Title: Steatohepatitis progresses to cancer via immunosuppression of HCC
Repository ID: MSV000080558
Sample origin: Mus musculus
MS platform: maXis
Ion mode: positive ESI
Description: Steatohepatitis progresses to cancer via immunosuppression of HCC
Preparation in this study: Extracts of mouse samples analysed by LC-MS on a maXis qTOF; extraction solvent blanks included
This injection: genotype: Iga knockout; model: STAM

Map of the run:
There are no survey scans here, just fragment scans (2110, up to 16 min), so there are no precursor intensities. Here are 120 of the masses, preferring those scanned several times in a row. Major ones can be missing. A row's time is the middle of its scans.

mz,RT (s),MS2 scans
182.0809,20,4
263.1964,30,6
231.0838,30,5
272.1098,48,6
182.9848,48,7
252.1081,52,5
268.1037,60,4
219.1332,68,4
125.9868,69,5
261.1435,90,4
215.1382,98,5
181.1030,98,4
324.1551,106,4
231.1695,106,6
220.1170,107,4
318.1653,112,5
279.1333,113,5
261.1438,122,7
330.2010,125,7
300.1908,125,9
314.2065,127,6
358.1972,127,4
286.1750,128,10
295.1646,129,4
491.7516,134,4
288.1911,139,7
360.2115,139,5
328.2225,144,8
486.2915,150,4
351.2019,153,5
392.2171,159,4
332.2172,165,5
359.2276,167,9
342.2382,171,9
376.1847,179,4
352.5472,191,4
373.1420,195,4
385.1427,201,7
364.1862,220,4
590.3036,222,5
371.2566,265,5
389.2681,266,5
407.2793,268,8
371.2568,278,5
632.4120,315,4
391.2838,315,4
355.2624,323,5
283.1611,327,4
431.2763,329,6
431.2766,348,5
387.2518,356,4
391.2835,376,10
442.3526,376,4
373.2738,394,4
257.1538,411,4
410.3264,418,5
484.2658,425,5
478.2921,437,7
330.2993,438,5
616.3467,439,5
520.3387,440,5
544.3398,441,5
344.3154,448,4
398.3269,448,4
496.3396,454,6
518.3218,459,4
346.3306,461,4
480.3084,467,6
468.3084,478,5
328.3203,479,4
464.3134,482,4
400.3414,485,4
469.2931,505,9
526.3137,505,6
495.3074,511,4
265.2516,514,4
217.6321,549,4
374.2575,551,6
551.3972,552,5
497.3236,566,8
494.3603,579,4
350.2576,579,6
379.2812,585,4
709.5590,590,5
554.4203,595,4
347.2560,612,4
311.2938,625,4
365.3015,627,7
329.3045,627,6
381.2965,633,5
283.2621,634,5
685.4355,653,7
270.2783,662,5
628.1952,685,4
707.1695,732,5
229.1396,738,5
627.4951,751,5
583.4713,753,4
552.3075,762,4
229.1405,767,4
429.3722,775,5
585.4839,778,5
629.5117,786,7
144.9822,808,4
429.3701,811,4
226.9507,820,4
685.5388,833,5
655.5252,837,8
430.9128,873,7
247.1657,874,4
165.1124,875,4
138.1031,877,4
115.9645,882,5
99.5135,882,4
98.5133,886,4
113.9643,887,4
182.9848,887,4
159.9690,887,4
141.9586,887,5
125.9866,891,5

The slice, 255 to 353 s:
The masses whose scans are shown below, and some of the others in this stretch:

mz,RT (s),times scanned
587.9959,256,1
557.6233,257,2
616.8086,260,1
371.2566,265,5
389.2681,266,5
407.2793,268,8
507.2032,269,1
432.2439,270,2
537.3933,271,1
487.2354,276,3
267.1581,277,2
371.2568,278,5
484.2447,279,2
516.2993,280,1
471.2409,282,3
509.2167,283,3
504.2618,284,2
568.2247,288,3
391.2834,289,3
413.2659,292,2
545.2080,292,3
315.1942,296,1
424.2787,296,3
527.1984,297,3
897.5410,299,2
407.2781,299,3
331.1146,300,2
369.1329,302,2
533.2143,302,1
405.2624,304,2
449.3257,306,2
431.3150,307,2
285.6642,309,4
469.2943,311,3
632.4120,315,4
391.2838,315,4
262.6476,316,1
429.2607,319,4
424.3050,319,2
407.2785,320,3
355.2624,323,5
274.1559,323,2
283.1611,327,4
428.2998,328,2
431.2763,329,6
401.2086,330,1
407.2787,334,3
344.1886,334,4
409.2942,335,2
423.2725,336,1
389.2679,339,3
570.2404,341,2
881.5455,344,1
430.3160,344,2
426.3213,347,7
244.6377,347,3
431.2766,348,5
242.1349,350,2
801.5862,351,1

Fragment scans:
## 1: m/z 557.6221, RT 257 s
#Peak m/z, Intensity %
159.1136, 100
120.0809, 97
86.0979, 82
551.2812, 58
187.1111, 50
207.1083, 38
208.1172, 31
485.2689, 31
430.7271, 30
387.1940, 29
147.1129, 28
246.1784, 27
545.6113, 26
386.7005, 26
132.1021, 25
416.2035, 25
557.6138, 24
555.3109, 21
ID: Low-mass fragments fit 132.1021 C6H14NO2+, 120.0809 C8H10N+. Possible markers: 120.0809 (phenylalanine immonium).

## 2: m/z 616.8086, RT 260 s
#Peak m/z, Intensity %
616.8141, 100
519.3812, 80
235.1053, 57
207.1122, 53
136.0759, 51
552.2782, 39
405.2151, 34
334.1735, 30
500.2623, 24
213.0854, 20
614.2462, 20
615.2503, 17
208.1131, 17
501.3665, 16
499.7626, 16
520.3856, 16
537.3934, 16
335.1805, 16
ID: Low-mass fragments fit 136.0759 C8H10NO+. Possible markers: 136.0759 (tyrosine immonium).

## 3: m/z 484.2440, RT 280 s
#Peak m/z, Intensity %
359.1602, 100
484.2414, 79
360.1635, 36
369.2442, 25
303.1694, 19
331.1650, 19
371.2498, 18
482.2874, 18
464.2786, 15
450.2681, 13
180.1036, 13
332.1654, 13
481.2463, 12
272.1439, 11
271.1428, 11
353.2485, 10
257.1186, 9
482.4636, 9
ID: No annotation.

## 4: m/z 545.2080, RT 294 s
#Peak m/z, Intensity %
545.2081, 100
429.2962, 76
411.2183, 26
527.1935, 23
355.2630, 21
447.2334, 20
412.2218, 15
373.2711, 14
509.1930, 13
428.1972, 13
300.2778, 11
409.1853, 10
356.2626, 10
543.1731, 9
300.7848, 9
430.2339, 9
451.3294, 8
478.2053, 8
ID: Mass differences fit H3PO4 to 447.2334.

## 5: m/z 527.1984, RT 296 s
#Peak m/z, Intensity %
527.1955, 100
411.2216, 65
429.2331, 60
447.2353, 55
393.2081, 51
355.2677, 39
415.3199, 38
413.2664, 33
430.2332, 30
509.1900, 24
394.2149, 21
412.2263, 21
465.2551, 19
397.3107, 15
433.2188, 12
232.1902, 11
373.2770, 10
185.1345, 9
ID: Mass differences fit H2O to 509.1900. Tentative formulas, best first: C23H35N4O6S2+, score 0.09.

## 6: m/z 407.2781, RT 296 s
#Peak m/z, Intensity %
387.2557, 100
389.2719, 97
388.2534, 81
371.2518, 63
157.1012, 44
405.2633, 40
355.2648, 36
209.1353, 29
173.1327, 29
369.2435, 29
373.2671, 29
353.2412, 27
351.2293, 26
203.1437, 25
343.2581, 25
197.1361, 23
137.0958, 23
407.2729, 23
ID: The ion is C24H39O5+.

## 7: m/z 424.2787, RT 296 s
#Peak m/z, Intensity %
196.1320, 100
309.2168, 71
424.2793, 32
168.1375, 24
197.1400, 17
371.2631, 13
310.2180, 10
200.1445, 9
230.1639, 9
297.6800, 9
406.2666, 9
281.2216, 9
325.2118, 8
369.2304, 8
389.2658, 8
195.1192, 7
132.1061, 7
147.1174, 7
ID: Best ion formula, uncertain: C22H38N3O5+. Confidence 0.57.
Fragment ions: 147.1174 C11H15+; 168.1375 C10H18NO+; 196.1320 C11H18NO2+; 230.1639 C14H20N3+ (loss of C8H18O5); 281.2216 C16H29N2O2+ (loss of C6H9NO3); 309.2168 C17H29N2O3+ (loss of C5H9NO2); 325.2118 C17H29N2O4+ (loss of C5H9NO); 424.2793 C22H38N3O5+ (precursor)

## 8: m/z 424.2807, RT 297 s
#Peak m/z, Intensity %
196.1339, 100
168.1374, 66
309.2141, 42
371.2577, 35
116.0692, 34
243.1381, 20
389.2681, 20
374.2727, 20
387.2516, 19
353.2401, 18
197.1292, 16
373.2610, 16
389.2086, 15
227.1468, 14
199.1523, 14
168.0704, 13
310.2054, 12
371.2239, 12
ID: Best ion formula, uncertain: C22H38N3O5+.

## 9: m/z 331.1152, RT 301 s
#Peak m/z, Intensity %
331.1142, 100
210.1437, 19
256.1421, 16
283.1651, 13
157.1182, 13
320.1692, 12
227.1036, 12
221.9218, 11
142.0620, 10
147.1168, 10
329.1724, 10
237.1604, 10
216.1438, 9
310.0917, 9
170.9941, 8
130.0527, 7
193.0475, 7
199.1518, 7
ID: Best ion formula, uncertain: C16H20NaO6+.

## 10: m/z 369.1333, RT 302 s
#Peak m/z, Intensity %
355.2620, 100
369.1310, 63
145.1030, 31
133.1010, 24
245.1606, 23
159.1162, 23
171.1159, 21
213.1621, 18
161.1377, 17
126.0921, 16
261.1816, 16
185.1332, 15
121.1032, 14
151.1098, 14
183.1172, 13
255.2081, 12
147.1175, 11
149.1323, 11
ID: Low-mass fragments fit 171.1159 C13H15+, 159.1162 C12H15+, 149.1323 C11H17+, 147.1175 C11H15+, 133.1010 C10H13+, 126.0921 C7H12NO+.

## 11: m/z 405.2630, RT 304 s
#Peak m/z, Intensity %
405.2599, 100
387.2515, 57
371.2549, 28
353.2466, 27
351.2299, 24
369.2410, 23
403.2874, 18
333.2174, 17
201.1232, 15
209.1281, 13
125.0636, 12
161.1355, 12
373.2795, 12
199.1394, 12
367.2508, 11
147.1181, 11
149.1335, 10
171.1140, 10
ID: The ion is C24H37O5+.

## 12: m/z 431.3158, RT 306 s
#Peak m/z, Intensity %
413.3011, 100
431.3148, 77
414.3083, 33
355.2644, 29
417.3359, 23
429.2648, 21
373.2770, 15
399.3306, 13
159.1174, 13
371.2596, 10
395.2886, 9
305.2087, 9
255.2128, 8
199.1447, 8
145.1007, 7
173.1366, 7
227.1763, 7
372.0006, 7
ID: The ion is C27H43O4+. A better scan would help confirm this.

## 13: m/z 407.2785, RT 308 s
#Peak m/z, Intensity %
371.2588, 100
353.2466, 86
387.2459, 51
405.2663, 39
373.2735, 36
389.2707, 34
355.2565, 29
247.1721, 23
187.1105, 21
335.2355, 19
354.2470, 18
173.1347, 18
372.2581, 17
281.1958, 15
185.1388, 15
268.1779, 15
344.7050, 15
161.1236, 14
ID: Ion C24H39O5+, likely [M+H]+ of C24H38O5; structure open. Much of the strong signal is not assigned to this ion.

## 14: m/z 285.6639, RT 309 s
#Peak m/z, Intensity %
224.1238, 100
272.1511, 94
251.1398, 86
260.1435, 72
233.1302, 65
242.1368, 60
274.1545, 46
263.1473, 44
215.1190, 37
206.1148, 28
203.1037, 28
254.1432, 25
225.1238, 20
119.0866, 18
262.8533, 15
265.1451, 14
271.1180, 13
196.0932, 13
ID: Unknown.

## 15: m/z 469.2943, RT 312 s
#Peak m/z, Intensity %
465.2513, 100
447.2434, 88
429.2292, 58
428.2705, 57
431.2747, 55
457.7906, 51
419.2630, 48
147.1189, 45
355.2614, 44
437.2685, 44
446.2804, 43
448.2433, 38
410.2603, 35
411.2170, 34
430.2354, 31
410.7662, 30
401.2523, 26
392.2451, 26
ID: Mass differences fit CH4O to 437.2685.

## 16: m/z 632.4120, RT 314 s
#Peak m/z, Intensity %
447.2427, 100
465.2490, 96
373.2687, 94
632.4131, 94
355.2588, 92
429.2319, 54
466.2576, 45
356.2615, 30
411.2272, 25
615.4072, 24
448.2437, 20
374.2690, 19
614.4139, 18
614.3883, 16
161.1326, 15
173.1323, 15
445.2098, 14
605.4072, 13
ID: Low-mass fragments fit 173.1323 C13H17+, 161.1326 C12H17+.

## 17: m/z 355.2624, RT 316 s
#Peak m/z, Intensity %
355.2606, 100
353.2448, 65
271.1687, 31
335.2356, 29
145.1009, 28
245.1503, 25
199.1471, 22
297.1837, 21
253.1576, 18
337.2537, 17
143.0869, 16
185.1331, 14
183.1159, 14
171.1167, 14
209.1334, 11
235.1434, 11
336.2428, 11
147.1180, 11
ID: The ion is C24H35O2+.

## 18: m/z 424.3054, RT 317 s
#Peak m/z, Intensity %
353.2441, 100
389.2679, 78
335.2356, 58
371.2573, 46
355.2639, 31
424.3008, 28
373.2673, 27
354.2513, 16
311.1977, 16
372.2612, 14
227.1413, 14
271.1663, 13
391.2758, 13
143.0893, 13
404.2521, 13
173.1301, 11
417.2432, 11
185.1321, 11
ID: The ion is C24H42NO5+.

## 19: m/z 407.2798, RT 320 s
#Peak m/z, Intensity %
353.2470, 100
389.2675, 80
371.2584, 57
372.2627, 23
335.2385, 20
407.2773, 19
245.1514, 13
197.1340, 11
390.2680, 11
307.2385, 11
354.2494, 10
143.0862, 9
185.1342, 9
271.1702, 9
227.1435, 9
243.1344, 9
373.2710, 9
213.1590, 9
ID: Tentatively 3-alpha-7-beta-12-keto, CC(CCC(=O)O)C1CCC2C3C(O)CC4CC(O)CCC4(C)C3CC(=O)C12C (C24H38O5, [M+H]+). A better scan would help confirm this. Confidence 0.63.
Fragment ions: 143.0862 C11H11+; 335.2385 C24H31O+; 353.2470 C24H33O2+ (loss of 3 H2O); 371.2584 C24H35O3+ (loss of 2 H2O); 389.2675 C24H37O4+ (loss of H2O); 407.2773 C24H39O5+ (precursor)
Chance of each structure for C24H38O5 [M+H]+: 0.63 3-alpha-7-beta-12-keto, CC(CCC(=O)O)C1CCC2C3C(O)CC4CC(O)CCC4(C)C3CC(=O)C12C; 0.06 3alpha,12beta-Dihydroxy-11-oxo-5beta-cholan-24-oic Acid, CC(CCC(=O)O)C1CCC2C3CCC4CC(O)CCC4(C)C3C(=O)C(O)C12C; 0.04 CC(CCC(=O)O)C1CC(=O)C2C3CCC4CC(O)CCC4(C)C3CC(O)C12C; 0.27 something else

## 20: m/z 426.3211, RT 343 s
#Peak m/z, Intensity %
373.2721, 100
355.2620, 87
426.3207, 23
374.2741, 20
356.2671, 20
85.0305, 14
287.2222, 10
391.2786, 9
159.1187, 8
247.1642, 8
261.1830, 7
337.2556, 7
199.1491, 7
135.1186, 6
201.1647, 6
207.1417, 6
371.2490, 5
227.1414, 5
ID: Ion C24H44NO5+, likely [M+NH4]+ of C24H40O5; structure open. A better scan would help confirm this. Confidence 0.83.
Fragment ions: 199.1491 C15H19+; 201.1647 C15H21+; 227.1414 C16H19O+; 287.2222 C16H31O4+ (loss of C8H13NO); 355.2620 C24H35O2+; 373.2721 C24H37O3+ (loss of 2 H2O + NH3); 426.3207 C24H44NO5+ (precursor)
Chance of each structure for C24H40O5 [M+NH4]+: 0.09 cholic acid, CC(CCC(=O)O)C1CCC2C3C(O)CC4CC(O)CCC4(C)C3CC(O)C12C; 0.05 1,3,12-Trihydroxycholan-24-oic acid, CC(CCC(=O)O)C1CCC2C3CCC4CC(O)CC(O)C4(C)C3CC(O)C12C; 0.04 1beta,3alpha,7alpha-Trihydroxy-5beta-cholan-24-oic Acid, CC(CCC(=O)O)C1CCC2C3C(O)CC4CC(O)CC(O)C4(C)C3CCC12C; 0.03 avicholic acid, CC(CCC(=O)O)C1C(O)CC2C3C(O)CC4CC(O)CCC4(C)C3CCC21C; 0.79 something else

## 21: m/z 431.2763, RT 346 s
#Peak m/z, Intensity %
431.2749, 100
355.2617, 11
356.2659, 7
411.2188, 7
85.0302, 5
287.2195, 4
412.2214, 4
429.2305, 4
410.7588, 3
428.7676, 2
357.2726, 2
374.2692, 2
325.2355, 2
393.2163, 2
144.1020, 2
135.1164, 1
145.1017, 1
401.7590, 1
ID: Comes out with scan 20, and together they fit one molecule, C24H40O5, as [M+NH4]+ there and [M+Na]+ here. So this ion is probably C24H40NaO5+.

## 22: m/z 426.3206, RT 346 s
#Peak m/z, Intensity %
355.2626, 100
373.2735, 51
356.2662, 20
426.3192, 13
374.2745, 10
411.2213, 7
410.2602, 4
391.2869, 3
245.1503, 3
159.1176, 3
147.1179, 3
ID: Ion C24H44NO5+, likely [M+NH4]+ of C24H40O5; structure open. A better scan would help confirm this. Confidence 0.83.
Fragment ions: 355.2626 C24H35O2+; 373.2735 C24H37O3+ (loss of 2 H2O + NH3); 426.3192 C24H44NO5+ (precursor)
Chance of each structure for C24H40O5 [M+NH4]+: 0.09 cholic acid, CC(CCC(=O)O)C1CCC2C3C(O)CC4CC(O)CCC4(C)C3CC(O)C12C; 0.05 1,3,12-Trihydroxycholan-24-oic acid, CC(CCC(=O)O)C1CCC2C3CCC4CC(O)CC(O)C4(C)C3CC(O)C12C; 0.04 1beta,3alpha,7alpha-Trihydroxy-5beta-cholan-24-oic Acid, CC(CCC(=O)O)C1CCC2C3C(O)CC4CC(O)CC(O)C4(C)C3CCC12C; 0.03 avicholic acid, CC(CCC(=O)O)C1C(O)CC2C3C(O)CC4CC(O)CCC4(C)C3CCC21C; 0.79 something else

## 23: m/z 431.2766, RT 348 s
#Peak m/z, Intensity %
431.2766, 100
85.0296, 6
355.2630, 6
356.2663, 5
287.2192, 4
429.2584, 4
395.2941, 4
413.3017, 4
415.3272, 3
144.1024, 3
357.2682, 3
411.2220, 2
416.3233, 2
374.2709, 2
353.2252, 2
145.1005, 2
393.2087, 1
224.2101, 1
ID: Appears at about the same time as scan 20, and the two masses fit one molecule, C24H40O5, as [M+NH4]+ there and [M+Na]+ here. The ion is then C24H40NaO5+.

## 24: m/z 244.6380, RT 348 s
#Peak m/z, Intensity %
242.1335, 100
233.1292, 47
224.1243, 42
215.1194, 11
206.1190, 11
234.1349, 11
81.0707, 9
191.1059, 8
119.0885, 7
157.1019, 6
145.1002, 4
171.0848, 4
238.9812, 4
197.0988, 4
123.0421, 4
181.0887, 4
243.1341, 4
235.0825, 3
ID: No confident match or formula.

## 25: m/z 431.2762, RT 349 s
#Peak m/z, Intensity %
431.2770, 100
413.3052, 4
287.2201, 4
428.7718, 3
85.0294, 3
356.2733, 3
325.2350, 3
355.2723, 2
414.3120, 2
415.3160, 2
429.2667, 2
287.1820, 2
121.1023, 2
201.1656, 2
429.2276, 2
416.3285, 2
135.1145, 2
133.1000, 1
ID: Comes out with scan 20, and together they fit one molecule, C24H40O5, as [M+NH4]+ there and [M+Na]+ here. The ion is then C24H40NaO5+.

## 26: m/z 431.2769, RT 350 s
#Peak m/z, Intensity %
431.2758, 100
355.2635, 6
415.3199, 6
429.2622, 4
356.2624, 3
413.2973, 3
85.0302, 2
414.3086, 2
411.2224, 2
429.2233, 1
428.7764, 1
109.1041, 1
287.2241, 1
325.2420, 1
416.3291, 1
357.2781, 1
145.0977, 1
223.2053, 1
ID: Comes out with scan 20, and together they fit one molecule, C24H40O5, as [M+NH4]+ there and [M+Na]+ here. That would make the ion C24H40NaO5+.

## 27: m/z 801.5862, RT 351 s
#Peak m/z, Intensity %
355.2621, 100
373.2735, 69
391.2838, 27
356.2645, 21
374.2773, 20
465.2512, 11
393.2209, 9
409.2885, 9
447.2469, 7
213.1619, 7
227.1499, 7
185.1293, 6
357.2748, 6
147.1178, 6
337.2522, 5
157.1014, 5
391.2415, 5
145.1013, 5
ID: Low-mass fragments fit 157.1014 C12H13+, 145.1013 C11H13+.

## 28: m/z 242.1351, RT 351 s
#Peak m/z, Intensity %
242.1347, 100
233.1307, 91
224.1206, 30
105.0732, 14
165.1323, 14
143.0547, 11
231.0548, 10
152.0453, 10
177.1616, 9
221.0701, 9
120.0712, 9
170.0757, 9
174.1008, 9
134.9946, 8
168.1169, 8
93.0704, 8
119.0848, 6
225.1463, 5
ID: No annotation.

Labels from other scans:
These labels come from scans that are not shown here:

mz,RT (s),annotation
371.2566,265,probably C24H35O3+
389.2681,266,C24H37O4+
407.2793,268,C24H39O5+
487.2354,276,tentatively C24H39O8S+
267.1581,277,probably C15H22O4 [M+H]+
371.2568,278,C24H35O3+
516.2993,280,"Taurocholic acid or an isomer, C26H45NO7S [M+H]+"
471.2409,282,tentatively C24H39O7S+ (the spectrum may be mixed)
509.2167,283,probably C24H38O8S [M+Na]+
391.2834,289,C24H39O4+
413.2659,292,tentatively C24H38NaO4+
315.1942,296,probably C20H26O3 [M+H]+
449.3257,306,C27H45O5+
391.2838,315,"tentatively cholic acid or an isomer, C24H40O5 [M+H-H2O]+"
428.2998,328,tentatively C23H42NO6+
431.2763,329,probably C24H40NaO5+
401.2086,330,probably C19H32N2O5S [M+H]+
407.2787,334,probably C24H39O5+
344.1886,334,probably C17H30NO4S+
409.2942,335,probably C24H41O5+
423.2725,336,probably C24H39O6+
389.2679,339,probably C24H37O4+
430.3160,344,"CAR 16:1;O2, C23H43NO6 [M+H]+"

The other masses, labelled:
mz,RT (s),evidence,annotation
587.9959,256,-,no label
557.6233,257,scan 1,no label
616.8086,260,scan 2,no label
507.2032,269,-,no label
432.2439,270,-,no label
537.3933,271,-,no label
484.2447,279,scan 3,no label
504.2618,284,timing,probably [M+NH4]+ of the molecule that gives 509.2167 (C24H38O8S)
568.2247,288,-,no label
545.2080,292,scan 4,no label
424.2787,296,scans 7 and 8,tentatively C22H38N3O5+
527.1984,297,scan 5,no label
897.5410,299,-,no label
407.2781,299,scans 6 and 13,probably C24H38O5 [M+H]+ (the spectrum may be mixed)
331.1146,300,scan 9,tentatively C16H20NaO6+
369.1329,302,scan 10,no label
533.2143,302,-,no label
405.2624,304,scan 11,probably C24H37O5+
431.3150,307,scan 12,probably C27H43O4+
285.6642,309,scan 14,no label
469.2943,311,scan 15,no label
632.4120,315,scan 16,no label
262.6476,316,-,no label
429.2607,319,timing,probably [M+Na]+ of the molecule that gives 407.2785 (tentatively 3-alpha-7-beta-12-keto)
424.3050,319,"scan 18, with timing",probably [M+NH4]+ of the molecule that gives 407.2785 (tentatively 3-alpha-7-beta-12-keto)
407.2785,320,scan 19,"tentatively 3-alpha-7-beta-12-keto, C24H38O5 [M+H]+"
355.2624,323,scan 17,probably C24H35O2+
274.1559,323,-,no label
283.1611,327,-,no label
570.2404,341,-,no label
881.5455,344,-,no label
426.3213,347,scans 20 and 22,probably C24H40O5 [M+NH4]+
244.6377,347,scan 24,no label
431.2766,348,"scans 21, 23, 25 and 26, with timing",probably [M+Na]+ of the molecule that gives 426.3213 (C24H40O5)
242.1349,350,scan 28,no label
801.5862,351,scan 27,no label

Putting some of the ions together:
- At 283 s, 2 masses probably come from one molecule, C24H38O8S: 509.2167 [M+Na]+ and 504.2618 [M+NH4]+.
- At 320 s, 3 masses probably come from one molecule, tentatively 3-alpha-7-beta-12-keto (C24H38O5): 407.2785 [M+H]+, 429.2607 [M+Na]+ and 424.3050 [M+NH4]+.
- At 347 s, 2 masses probably come from one molecule, C24H40O5: 426.3213 [M+NH4]+ and 431.2766 [M+Na]+.